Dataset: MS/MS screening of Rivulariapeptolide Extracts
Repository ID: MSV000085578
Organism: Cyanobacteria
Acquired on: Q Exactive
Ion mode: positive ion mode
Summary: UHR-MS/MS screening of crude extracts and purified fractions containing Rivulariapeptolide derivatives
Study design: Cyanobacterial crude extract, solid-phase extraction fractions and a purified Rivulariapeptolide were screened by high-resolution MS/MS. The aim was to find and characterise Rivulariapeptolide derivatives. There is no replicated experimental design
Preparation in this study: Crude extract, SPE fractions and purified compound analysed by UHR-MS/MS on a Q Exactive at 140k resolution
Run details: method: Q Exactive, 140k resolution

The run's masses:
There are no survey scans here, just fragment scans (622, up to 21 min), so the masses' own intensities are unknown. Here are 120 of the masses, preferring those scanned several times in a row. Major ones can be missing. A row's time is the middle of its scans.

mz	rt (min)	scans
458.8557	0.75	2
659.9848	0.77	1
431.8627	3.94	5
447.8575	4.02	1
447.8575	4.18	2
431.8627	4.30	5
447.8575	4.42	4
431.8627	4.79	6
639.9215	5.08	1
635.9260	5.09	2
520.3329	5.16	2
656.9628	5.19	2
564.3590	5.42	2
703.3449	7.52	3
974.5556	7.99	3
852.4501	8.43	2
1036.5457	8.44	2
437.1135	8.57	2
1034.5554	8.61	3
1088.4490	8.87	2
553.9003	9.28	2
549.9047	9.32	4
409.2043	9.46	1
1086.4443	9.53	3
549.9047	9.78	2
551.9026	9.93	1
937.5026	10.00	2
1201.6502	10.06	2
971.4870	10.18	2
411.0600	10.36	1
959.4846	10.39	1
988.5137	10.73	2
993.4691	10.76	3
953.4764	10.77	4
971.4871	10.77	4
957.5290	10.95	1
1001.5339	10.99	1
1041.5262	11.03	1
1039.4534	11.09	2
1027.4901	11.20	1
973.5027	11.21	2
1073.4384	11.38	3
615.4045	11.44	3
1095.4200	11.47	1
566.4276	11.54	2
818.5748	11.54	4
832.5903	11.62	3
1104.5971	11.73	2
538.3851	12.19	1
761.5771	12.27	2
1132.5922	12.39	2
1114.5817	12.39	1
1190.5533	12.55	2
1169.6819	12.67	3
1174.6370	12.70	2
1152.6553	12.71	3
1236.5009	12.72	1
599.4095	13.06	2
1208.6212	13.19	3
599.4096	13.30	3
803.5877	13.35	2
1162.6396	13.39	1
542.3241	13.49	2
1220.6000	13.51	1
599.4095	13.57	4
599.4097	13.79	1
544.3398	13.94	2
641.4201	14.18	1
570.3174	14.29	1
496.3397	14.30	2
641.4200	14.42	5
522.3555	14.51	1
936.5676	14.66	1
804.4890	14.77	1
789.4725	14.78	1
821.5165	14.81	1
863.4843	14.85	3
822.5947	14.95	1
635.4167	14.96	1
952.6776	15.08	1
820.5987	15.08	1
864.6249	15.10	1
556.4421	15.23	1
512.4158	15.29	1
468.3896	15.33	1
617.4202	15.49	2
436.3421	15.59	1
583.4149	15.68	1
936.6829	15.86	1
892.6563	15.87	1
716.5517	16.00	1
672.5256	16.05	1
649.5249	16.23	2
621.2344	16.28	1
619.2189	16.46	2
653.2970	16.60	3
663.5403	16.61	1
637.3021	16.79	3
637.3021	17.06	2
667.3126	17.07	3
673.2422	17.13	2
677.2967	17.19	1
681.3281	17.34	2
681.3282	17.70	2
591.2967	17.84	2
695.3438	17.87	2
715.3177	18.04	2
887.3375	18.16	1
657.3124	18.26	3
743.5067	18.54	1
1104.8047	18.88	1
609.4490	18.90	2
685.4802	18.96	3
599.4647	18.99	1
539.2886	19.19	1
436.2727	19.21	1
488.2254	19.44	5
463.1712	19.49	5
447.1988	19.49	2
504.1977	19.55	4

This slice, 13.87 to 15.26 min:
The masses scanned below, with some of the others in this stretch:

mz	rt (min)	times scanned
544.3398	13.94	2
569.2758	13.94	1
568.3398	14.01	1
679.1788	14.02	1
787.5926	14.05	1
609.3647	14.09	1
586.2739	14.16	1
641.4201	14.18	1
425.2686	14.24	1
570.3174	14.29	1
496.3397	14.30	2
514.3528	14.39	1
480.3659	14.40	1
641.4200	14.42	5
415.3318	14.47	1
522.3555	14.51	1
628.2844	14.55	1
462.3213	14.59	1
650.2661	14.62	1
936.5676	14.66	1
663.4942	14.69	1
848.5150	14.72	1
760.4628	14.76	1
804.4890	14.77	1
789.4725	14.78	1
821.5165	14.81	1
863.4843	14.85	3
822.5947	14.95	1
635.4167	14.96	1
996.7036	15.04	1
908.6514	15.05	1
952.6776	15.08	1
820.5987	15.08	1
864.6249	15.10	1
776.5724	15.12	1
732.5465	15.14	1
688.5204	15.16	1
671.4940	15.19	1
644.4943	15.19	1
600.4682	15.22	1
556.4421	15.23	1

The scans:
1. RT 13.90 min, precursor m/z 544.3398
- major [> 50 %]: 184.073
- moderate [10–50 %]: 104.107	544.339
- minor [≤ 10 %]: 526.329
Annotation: Tentatively the lipid LPC 20:4 (C28H50NO7P, [M+H]+).
Annotated peaks:
544.339 C28H51NO7P+ precursor
526.329 C28H49NO6P+
184.073 C5H15NO4P+
104.107 C5H14NO+

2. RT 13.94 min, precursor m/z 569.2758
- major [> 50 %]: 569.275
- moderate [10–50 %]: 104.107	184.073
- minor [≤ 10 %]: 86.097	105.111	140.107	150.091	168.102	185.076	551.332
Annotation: Fragments with one fitting formula: 150.091 C9H12NO+, 140.107 C8H14NO+, 104.107 C5H14NO+. Possible markers: 104.107 (choline).

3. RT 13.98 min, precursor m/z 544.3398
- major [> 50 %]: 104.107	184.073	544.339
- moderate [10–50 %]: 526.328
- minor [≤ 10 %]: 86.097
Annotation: Level 3: LPC 20:4 | C28H50NO7P | [M+H]+.
Annotated peaks:
544.339 C28H51NO7P+ precursor
526.328 C28H49NO6P+
184.073 C5H15NO4P+
104.107 C5H14NO+
86.097 C5H12N+

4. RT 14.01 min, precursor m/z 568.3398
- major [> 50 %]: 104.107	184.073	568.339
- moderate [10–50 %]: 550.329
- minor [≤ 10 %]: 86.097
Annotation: Lipid: LPC 22:6 (C30H50NO7P, [M+H]+).
Annotated peaks:
568.339 C30H51NO7P+ precursor
550.329 C30H49NO6P+
184.073 C5H15NO4P+
104.107 C5H14NO+
86.097 C5H12N+

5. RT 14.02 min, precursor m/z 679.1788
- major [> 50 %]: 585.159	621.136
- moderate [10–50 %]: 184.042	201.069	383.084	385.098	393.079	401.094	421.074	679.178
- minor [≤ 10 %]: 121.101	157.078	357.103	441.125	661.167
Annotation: C32H27ClF3N8O4+ fits the precursor's mass; [M+H]+ of C32H26ClF3N8O4. Structure not assigned.
Annotated peaks:
679.178 C32H27ClF3N8O4+ precursor
661.167 C32H25ClF3N8O3+
621.136 C29H21ClF3N8O3+
585.159 C29H20F3N8O3+
121.101 C9H13+

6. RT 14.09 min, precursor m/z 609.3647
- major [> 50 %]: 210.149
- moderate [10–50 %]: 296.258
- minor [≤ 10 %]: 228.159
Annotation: Best ion formula, uncertain: C32H54N2O7P+. This ion alone may not settle the call.
Annotated peaks:
296.258 C18H34NO2+
228.159 C12H22NO3+
210.149 C12H20NO2+

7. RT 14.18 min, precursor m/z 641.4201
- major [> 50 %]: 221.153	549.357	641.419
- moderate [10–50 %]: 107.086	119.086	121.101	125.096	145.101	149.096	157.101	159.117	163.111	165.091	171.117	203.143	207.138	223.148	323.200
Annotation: Best ion formula, uncertain: C42H57O5+. This spectrum alone may not be enough to confirm it.
Annotated peaks:
641.419 C42H57O5+ precursor
549.357 C35H49O5+
323.200 C22H27O2+
223.148 C17H19+
221.153 C14H21O2+
207.138 C13H19O2+
203.143 C14H19O+
171.117 C13H15+
165.091 C10H13O2+
163.111 C11H15O+
159.117 C12H15+
157.101 C12H13+
149.096 C10H13O+
145.101 C11H13+
125.096 C8H13O+
121.101 C9H13+
119.086 C9H11+
107.086 C8H11+
Ranked candidates for C42H58O6 [M+H-H2O]+:
14% Fucoxanthin, CC(=O)OC1CC(C)(C)C(=C=CC(C)=CC=CC(C)=CC=CC=C(C)C=CC=C(C)C(=O)CC23OC2(C)CC(O)CC3(C)C)C(C)(O)C1
86% something else

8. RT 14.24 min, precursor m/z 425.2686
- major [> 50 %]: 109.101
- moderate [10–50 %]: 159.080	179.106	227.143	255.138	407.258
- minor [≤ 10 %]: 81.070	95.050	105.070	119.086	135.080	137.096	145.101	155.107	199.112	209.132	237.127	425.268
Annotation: Composition C27H37O4+; not identified further. Class: Prenol lipids.
Annotated peaks:
425.268 C27H37O4+ precursor
407.258 C27H35O3+
255.138 C17H19O2+
237.127 C17H17O+
227.143 C16H19O+
209.132 C16H17+
199.112 C14H15O+
179.106 C11H15O2+
159.080 C11H11O+
155.107 C9H15O2+
145.101 C11H13+
137.096 C9H13O+
135.080 C9H11O+
119.086 C9H11+
109.101 C8H13+
105.070 C8H9+
95.050 C6H7O+
81.070 C6H9+

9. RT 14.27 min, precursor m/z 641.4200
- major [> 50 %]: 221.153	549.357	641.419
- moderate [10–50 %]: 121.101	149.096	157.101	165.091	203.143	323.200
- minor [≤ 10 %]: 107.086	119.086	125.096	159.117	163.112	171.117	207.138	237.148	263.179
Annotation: Best ion formula, uncertain: C40H58NaO5+. This ion alone may not settle the call.
Annotated peaks:
641.419 C40H58NaO5+ precursor
323.200 C22H27O2+
263.179 C20H23+
237.148 C14H21O3+
221.153 C14H21O2+
207.138 C13H19O2+
203.143 C14H19O+
171.117 C13H15+
165.091 C10H13O2+
163.112 C11H15O+
159.117 C12H15+
157.101 C12H13+
149.096 C10H13O+
125.096 C8H13O+
121.101 C9H13+
119.086 C9H11+
107.086 C8H11+

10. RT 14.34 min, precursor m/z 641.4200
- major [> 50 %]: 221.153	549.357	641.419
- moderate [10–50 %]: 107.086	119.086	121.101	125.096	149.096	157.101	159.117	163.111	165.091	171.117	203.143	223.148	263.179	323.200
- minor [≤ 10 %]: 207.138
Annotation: C42H57O5+; most likely C42H56O5 as [M+H]+. No structure assigned. This scan alone may not settle the call.
Annotated peaks:
641.419 C42H57O5+ precursor
549.357 C35H49O5+
323.200 C22H27O2+
263.179 C20H23+
223.148 C17H19+
221.153 C14H21O2+
207.138 C13H19O2+
203.143 C14H19O+
171.117 C13H15+
165.091 C10H13O2+
163.111 C11H15O+
159.117 C12H15+
157.101 C12H13+
149.096 C10H13O+
125.096 C8H13O+
121.101 C9H13+
119.086 C9H11+
107.086 C8H11+
Ranked candidates for C42H58O6 [M+H-H2O]+:
18% Fucoxanthin, CC(=O)OC1CC(C)(C)C(=C=CC(C)=CC=CC(C)=CC=CC=C(C)C=CC=C(C)C(=O)CC23OC2(C)CC(O)CC3(C)C)C(C)(O)C1
82% something else

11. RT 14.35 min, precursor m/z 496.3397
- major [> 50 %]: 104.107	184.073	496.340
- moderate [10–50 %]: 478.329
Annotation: [M+H]+ of LPC 16:0, C24H50NO7P (rule-based lipid annotation).
Annotated peaks:
496.340 C24H51NO7P+ precursor
478.329 C24H49NO6P+
184.073 C5H15NO4P+
104.107 C5H14NO+

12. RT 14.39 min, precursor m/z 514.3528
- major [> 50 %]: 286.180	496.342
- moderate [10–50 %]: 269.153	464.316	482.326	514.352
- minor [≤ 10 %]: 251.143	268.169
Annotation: Composition C31H48NO5+; not identified further.
Annotated peaks:
514.352 C31H48NO5+ precursor
496.342 C31H46NO4+
482.326 C30H44NO4+
464.316 C30H42NO3+
286.180 C18H24NO2+
269.153 C18H21O2+
268.169 C18H22NO+
251.143 C18H19O+

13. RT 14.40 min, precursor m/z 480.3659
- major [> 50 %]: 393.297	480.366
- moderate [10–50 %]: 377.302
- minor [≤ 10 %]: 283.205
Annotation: Tentative formulas, best first: C26H51NNaO5+ 0.10.

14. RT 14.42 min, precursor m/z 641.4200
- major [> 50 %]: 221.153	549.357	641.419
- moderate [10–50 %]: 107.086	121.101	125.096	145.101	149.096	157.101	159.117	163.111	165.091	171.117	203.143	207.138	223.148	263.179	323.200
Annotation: C42H57O5+; most likely C42H56O5 as [M+H]+. No structure assigned. This scan alone may not settle the call.
Annotated peaks:
641.419 C42H57O5+ precursor
549.357 C35H49O5+
323.200 C22H27O2+
263.179 C20H23+
223.148 C17H19+
221.153 C14H21O2+
207.138 C13H19O2+
203.143 C14H19O+
171.117 C13H15+
165.091 C10H13O2+
163.111 C11H15O+
159.117 C12H15+
157.101 C12H13+
149.096 C10H13O+
145.101 C11H13+
125.096 C8H13O+
121.101 C9H13+
107.086 C8H11+
Ranked candidates for C42H58O6 [M+H-H2O]+:
18% Fucoxanthin, CC(=O)OC1CC(C)(C)C(=C=CC(C)=CC=CC(C)=CC=CC=C(C)C=CC=C(C)C(=O)CC23OC2(C)CC(O)CC3(C)C)C(C)(O)C1
82% something else

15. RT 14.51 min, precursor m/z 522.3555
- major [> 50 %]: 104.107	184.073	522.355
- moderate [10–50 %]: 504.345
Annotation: [M+H]+ of LPC 18:1, C26H52NO7P (rule-based lipid annotation).
Annotated peaks:
522.355 C26H53NO7P+ precursor
504.345 C26H51NO6P+
184.073 C5H15NO4P+
104.107 C5H14NO+

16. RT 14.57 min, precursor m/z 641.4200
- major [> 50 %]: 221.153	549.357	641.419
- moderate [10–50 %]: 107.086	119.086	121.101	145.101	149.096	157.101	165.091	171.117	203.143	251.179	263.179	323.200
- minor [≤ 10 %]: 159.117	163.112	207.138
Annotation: C42H57O5+; most likely C42H56O5 as [M+H]+. No structure assigned. This scan alone may not settle the call.
Annotated peaks:
641.419 C42H57O5+ precursor
549.357 C35H49O5+
323.200 C22H27O2+
263.179 C20H23+
251.179 C19H23+
221.153 C14H21O2+
207.138 C13H19O2+
203.143 C14H19O+
171.117 C13H15+
165.091 C10H13O2+
163.112 C11H15O+
159.117 C12H15+
157.101 C12H13+
149.096 C10H13O+
145.101 C11H13+
121.101 C9H13+
119.086 C9H11+
107.086 C8H11+
Ranked candidates for C42H58O6 [M+H-H2O]+:
18% Fucoxanthin, CC(=O)OC1CC(C)(C)C(=C=CC(C)=CC=CC(C)=CC=CC=C(C)C=CC=C(C)C(=O)CC23OC2(C)CC(O)CC3(C)C)C(C)(O)C1
82% something else

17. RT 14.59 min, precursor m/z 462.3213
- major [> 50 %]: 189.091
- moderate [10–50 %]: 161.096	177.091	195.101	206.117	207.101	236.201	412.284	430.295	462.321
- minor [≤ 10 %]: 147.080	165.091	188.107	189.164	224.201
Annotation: Composition C27H44NO5+; not identified further.
Annotated peaks:
462.321 C27H44NO5+ precursor
430.295 C26H40NO4+
412.284 C26H38NO3+
236.201 C15H26NO+
224.201 C14H26NO+
207.101 C12H15O3+
206.117 C12H16NO2+
195.101 C11H15O3+
189.164 C14H21+
189.091 C12H13O2+
188.107 C12H14NO+
177.091 C11H13O2+
165.091 C10H13O2+
161.096 C11H13O+
147.080 C10H11O+

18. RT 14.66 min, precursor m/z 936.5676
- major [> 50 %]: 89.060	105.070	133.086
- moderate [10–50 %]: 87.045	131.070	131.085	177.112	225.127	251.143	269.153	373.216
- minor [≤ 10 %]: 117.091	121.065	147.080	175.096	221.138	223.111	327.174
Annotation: Best ion formula, uncertain: C50H82NO15+.
Annotated peaks:
373.216 C26H29O2+
327.174 C24H23O+
269.153 C18H21O2+
251.143 C18H19O+
225.127 C16H17O+
223.111 C16H15O+
221.138 C10H21O5+
177.112 C8H17O4+
175.096 C8H15O4+
147.080 C10H11O+
133.086 C6H13O3+
131.085 C10H11+
131.070 C6H11O3+
121.065 C8H9O+
117.091 C6H13O2+
105.070 C8H9+
89.060 C4H9O2+
87.045 C4H7O2+

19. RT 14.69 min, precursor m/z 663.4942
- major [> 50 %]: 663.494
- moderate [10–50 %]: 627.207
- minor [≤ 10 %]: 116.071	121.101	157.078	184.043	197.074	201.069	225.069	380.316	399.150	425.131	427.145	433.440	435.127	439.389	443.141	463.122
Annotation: Fragments with one fitting formula: 121.101 C9H13+, 116.071 C5H10NO2+.

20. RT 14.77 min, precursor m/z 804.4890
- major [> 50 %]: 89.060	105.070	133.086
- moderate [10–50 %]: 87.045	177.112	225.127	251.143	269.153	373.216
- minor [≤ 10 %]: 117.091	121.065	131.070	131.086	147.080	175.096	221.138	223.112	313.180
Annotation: Best ion formula, uncertain: C44H70NO12+.
Annotated peaks:
373.216 C26H29O2+
313.180 C20H25O3+
269.153 C18H21O2+
251.143 C18H19O+
225.127 C16H17O+
223.112 C16H15O+
175.096 C8H15O4+
147.080 C10H11O+
131.086 C10H11+
131.070 C6H11O3+
121.065 C8H9O+
117.091 C6H13O2+
105.070 C8H9+
87.045 C4H7O2+

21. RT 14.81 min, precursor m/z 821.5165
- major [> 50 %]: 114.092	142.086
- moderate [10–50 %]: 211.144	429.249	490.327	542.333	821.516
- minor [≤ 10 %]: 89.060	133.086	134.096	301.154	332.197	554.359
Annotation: Best ion formula, uncertain: C44H73N2O12+. This ion alone may not settle the call.
Annotated peaks:
821.516 C44H73N2O12+ precursor
542.333 C28H48NO9+
429.249 C22H37O8+
301.154 C17H21N2O3+
211.144 C11H19N2O2+
142.086 C7H12NO2+
134.096 C9H12N+
114.092 C6H12NO+

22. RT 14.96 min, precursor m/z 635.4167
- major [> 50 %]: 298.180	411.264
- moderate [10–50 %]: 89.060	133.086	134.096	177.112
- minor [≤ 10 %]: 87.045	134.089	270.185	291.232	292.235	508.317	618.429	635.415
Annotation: Fragments with one fitting formula: 134.096 C9H12N+, 133.086 C6H13O3+, 89.060 C4H9O2+, 87.045 C4H7O2+. Possible markers: 133.086 (polyethylene glycol unit), 89.060 (polyethylene glycol unit).

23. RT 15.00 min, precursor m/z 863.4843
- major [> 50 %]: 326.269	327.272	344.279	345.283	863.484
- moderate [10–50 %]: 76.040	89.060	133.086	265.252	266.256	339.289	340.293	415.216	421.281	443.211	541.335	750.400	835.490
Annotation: Neutral losses: CO to 835.490. Fragments with one fitting formula: 133.086 C6H13O3+, 89.060 C4H9O2+. Possible markers: 133.086 (polyethylene glycol unit), 89.060 (polyethylene glycol unit).

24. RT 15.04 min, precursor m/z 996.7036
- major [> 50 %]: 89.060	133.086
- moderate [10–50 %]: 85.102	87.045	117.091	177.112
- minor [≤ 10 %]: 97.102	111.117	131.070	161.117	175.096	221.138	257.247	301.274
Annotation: C48H102NO19+; most likely C48H98O19 as [M+NH4]+. No structure assigned.
Annotated peaks:
301.274 C18H37O3+
257.247 C16H33O2+
221.138 C10H21O5+
177.112 C8H17O4+
175.096 C8H15O4+
161.117 C8H17O3+
133.086 C6H13O3+
131.070 C6H11O3+
117.091 C6H13O2+
111.117 C8H15+
97.102 C7H13+
89.060 C4H9O2+
87.045 C4H7O2+
85.102 C6H13+

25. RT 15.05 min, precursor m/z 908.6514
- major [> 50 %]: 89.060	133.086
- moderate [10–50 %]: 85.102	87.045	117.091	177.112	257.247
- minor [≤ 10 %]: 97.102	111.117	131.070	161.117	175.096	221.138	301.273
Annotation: C44H94NO17+; most likely C44H90O17 as [M+NH4]+. No structure assigned. Class: Organooxygen compounds.
Annotated peaks:
301.273 C18H37O3+
257.247 C16H33O2+
221.138 C10H21O5+
177.112 C8H17O4+
175.096 C8H15O4+
161.117 C8H17O3+
133.086 C6H13O3+
131.070 C6H11O3+
117.091 C6H13O2+
111.117 C8H15+
97.102 C7H13+
89.060 C4H9O2+
87.045 C4H7O2+
85.102 C6H13+

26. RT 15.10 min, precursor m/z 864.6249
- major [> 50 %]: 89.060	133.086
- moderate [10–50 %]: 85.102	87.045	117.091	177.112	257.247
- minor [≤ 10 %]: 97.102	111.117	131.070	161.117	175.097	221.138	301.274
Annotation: C42H90NO16+; most likely C42H86O16 as [M+NH4]+. No structure assigned. Class: Organooxygen compounds.
Annotated peaks:
301.274 C18H37O3+
257.247 C16H33O2+
221.138 C10H21O5+
177.112 C8H17O4+
175.097 C8H15O4+
161.117 C8H17O3+
133.086 C6H13O3+
131.070 C6H11O3+
117.091 C6H13O2+
111.117 C8H15+
97.102 C7H13+
89.060 C4H9O2+
87.045 C4H7O2+
85.102 C6H13+

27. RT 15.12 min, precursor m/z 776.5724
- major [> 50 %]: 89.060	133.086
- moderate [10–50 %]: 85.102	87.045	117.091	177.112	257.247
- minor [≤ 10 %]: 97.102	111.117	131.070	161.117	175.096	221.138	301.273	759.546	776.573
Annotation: C38H82NO14+; most likely C38H78O14 as [M+NH4]+. No structure assigned. Class: Organooxygen compounds.
Annotated peaks:
776.573 C38H82NO14+ precursor
759.546 C38H79O14+
301.273 C18H37O3+
257.247 C16H33O2+
221.138 C10H21O5+
177.112 C8H17O4+
175.096 C8H15O4+
161.117 C8H17O3+
133.086 C6H13O3+
131.070 C6H11O3+
117.091 C6H13O2+
111.117 C8H15+
97.102 C7H13+
89.060 C4H9O2+
87.045 C4H7O2+
85.102 C6H13+

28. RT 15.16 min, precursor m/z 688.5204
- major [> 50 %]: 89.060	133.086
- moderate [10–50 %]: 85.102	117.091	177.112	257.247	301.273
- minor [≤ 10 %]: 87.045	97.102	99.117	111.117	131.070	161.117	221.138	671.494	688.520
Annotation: Level 3: related to the [M+NH4]+ ion of Polidocanol, CCCCCCCCCCCCOCCOCCOCCOCCOCCOCCOCCOCCOCCO, with +C4H8O2 (+88.0524 Da). (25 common, 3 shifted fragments) So [M+NH4]+ of C34H70O12.
Annotated peaks:
688.520 C34H74NO12+ precursor
671.494 C34H71O12+
301.273 C18H37O3+
257.247 C16H33O2+
221.138 C10H21O5+
177.112 C8H17O4+
161.117 C8H17O3+
133.086 C6H13O3+
131.070 C6H11O3+
117.091 C6H13O2+
111.117 C8H15+
99.117 C7H15+
97.102 C7H13+
89.060 C4H9O2+
87.045 C4H7O2+
85.102 C6H13+

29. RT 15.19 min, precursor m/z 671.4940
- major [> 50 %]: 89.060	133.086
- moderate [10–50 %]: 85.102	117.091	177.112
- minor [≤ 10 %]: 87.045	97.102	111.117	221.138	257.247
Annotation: Appears at about the same time as scan 28, and together they fit one molecule, C34H70O12, as [M+NH4]+ there and [M+H]+ here. The ion is then C34H71O12+.
Annotated peaks:
257.247 C16H33O2+
221.138 C10H21O5+
177.112 C8H17O4+
133.086 C6H13O3+
117.091 C6H13O2+
111.117 C8H15+
97.102 C7H13+
89.060 C4H9O2+
87.045 C4H7O2+
85.102 C6H13+

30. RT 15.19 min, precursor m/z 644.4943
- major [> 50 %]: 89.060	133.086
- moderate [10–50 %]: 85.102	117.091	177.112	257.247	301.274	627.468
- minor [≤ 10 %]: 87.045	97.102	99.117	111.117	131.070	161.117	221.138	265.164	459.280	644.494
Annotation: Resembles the [M+NH4]+ spectrum of Polidocanol (CCCCCCCCCCCCOCCOCCOCCOCCOCCOCCOCCOCCOCCO, m/z 600.4681); the precursor differs by +C2H4O. 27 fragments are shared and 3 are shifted. Formula C32H66O11, [M+NH4]+.
Annotated peaks:
644.494 C32H70NO11+ precursor
627.468 C32H67O11+
459.280 C20H43O11+
301.274 C18H37O3+
265.164 C12H25O6+
257.247 C16H33O2+
221.138 C10H21O5+
177.112 C8H17O4+
161.117 C8H17O3+
133.086 C6H13O3+
131.070 C6H11O3+
117.091 C6H13O2+
111.117 C8H15+
99.117 C7H15+
97.102 C7H13+
89.060 C4H9O2+
87.045 C4H7O2+
85.102 C6H13+

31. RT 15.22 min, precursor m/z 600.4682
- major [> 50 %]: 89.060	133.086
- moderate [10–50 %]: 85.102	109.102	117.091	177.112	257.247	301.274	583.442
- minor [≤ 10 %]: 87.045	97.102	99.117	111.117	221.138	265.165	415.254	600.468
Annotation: [M+NH4]+, C30H62O10, CCCCCCCCCCCCOCCOCCOCCOCCOCCOCCOCCOCCOCCO, Polidocanol [level 2] Chain isomers are possible.
Annotated peaks:
600.468 C30H66NO10+ precursor
583.442 C30H63O10+
415.254 C18H39O10+
301.274 C18H37O3+
265.165 C12H25O6+
257.247 C16H33O2+
221.138 C10H21O5+
177.112 C8H17O4+
133.086 C6H13O3+
117.091 C6H13O2+
111.117 C8H15+
99.117 C7H15+
97.102 C7H13+
89.060 C4H9O2+
87.045 C4H7O2+
85.102 C6H13+

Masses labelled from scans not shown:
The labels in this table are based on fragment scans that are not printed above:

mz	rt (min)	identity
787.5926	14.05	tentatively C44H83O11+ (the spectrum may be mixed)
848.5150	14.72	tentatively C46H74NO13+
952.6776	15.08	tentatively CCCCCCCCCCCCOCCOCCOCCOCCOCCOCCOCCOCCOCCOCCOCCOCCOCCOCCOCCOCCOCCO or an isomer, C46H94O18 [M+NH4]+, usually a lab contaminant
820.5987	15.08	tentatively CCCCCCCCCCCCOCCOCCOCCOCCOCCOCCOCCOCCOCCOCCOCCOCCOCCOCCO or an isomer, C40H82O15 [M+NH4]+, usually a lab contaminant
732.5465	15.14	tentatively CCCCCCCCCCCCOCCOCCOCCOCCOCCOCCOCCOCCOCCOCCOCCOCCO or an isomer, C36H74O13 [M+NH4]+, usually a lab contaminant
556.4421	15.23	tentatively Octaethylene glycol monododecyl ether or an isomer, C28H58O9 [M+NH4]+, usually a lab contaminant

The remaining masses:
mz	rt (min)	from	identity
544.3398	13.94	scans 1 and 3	LPC 20:4, C28H50NO7P [M+H]+
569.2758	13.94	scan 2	unassigned
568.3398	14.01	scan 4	LPC 22:6, C30H50NO7P [M+H]+
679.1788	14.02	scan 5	probably C32H26ClF3N8O4 [M+H]+
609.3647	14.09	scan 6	tentatively C32H54N2O7P+
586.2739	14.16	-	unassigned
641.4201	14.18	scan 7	tentatively C42H57O5+
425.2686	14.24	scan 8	C27H37O4+
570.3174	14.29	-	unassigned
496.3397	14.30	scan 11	LPC 16:0, C24H50NO7P [M+H]+
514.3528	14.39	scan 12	C31H48NO5+
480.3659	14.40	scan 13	unassigned
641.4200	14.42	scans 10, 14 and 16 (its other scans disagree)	probably C42H56O5 [M+H]+
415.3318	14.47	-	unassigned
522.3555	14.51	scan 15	LPC 18:1, C26H52NO7P [M+H]+
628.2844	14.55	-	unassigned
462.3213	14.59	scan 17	C27H44NO5+
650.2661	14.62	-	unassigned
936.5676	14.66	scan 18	tentatively C50H82NO15+
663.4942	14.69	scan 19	unassigned
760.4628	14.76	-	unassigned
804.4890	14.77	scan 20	tentatively C44H70NO12+
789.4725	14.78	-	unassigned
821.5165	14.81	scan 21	tentatively C44H73N2O12+
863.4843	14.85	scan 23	unassigned
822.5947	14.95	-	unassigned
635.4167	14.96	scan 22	unassigned
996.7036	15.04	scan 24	probably C48H98O19 [M+NH4]+, in a PEG-type series, so probably a contaminant
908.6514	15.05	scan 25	probably C44H90O17 [M+NH4]+, in a PEG-type series, so probably a contaminant
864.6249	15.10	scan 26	probably C42H86O16 [M+NH4]+, in a PEG-type series, so probably a contaminant
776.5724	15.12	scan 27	probably C38H78O14 [M+NH4]+, in a PEG-type series, so probably a contaminant
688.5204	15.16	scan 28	probably C34H70O12 [M+NH4]+, in a PEG-type series, so probably a contaminant
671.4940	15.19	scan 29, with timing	probably [M+H]+ of the molecule that gives 688.5204 (C34H70O12), in a PEG-type series, so probably a contaminant
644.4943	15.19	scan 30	probably C32H66O11 [M+NH4]+, in a PEG-type series, so probably a contaminant
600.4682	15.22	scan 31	putatively Polidocanol or an isomer, C30H62O10 [M+NH4]+, usually a lab contaminant

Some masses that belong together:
- At 15.16 min, 2 masses probably come from one molecule, C34H70O12, in a PEG-type series, so probably a contaminant: 688.5204 [M+NH4]+ and 671.4940 [M+H]+.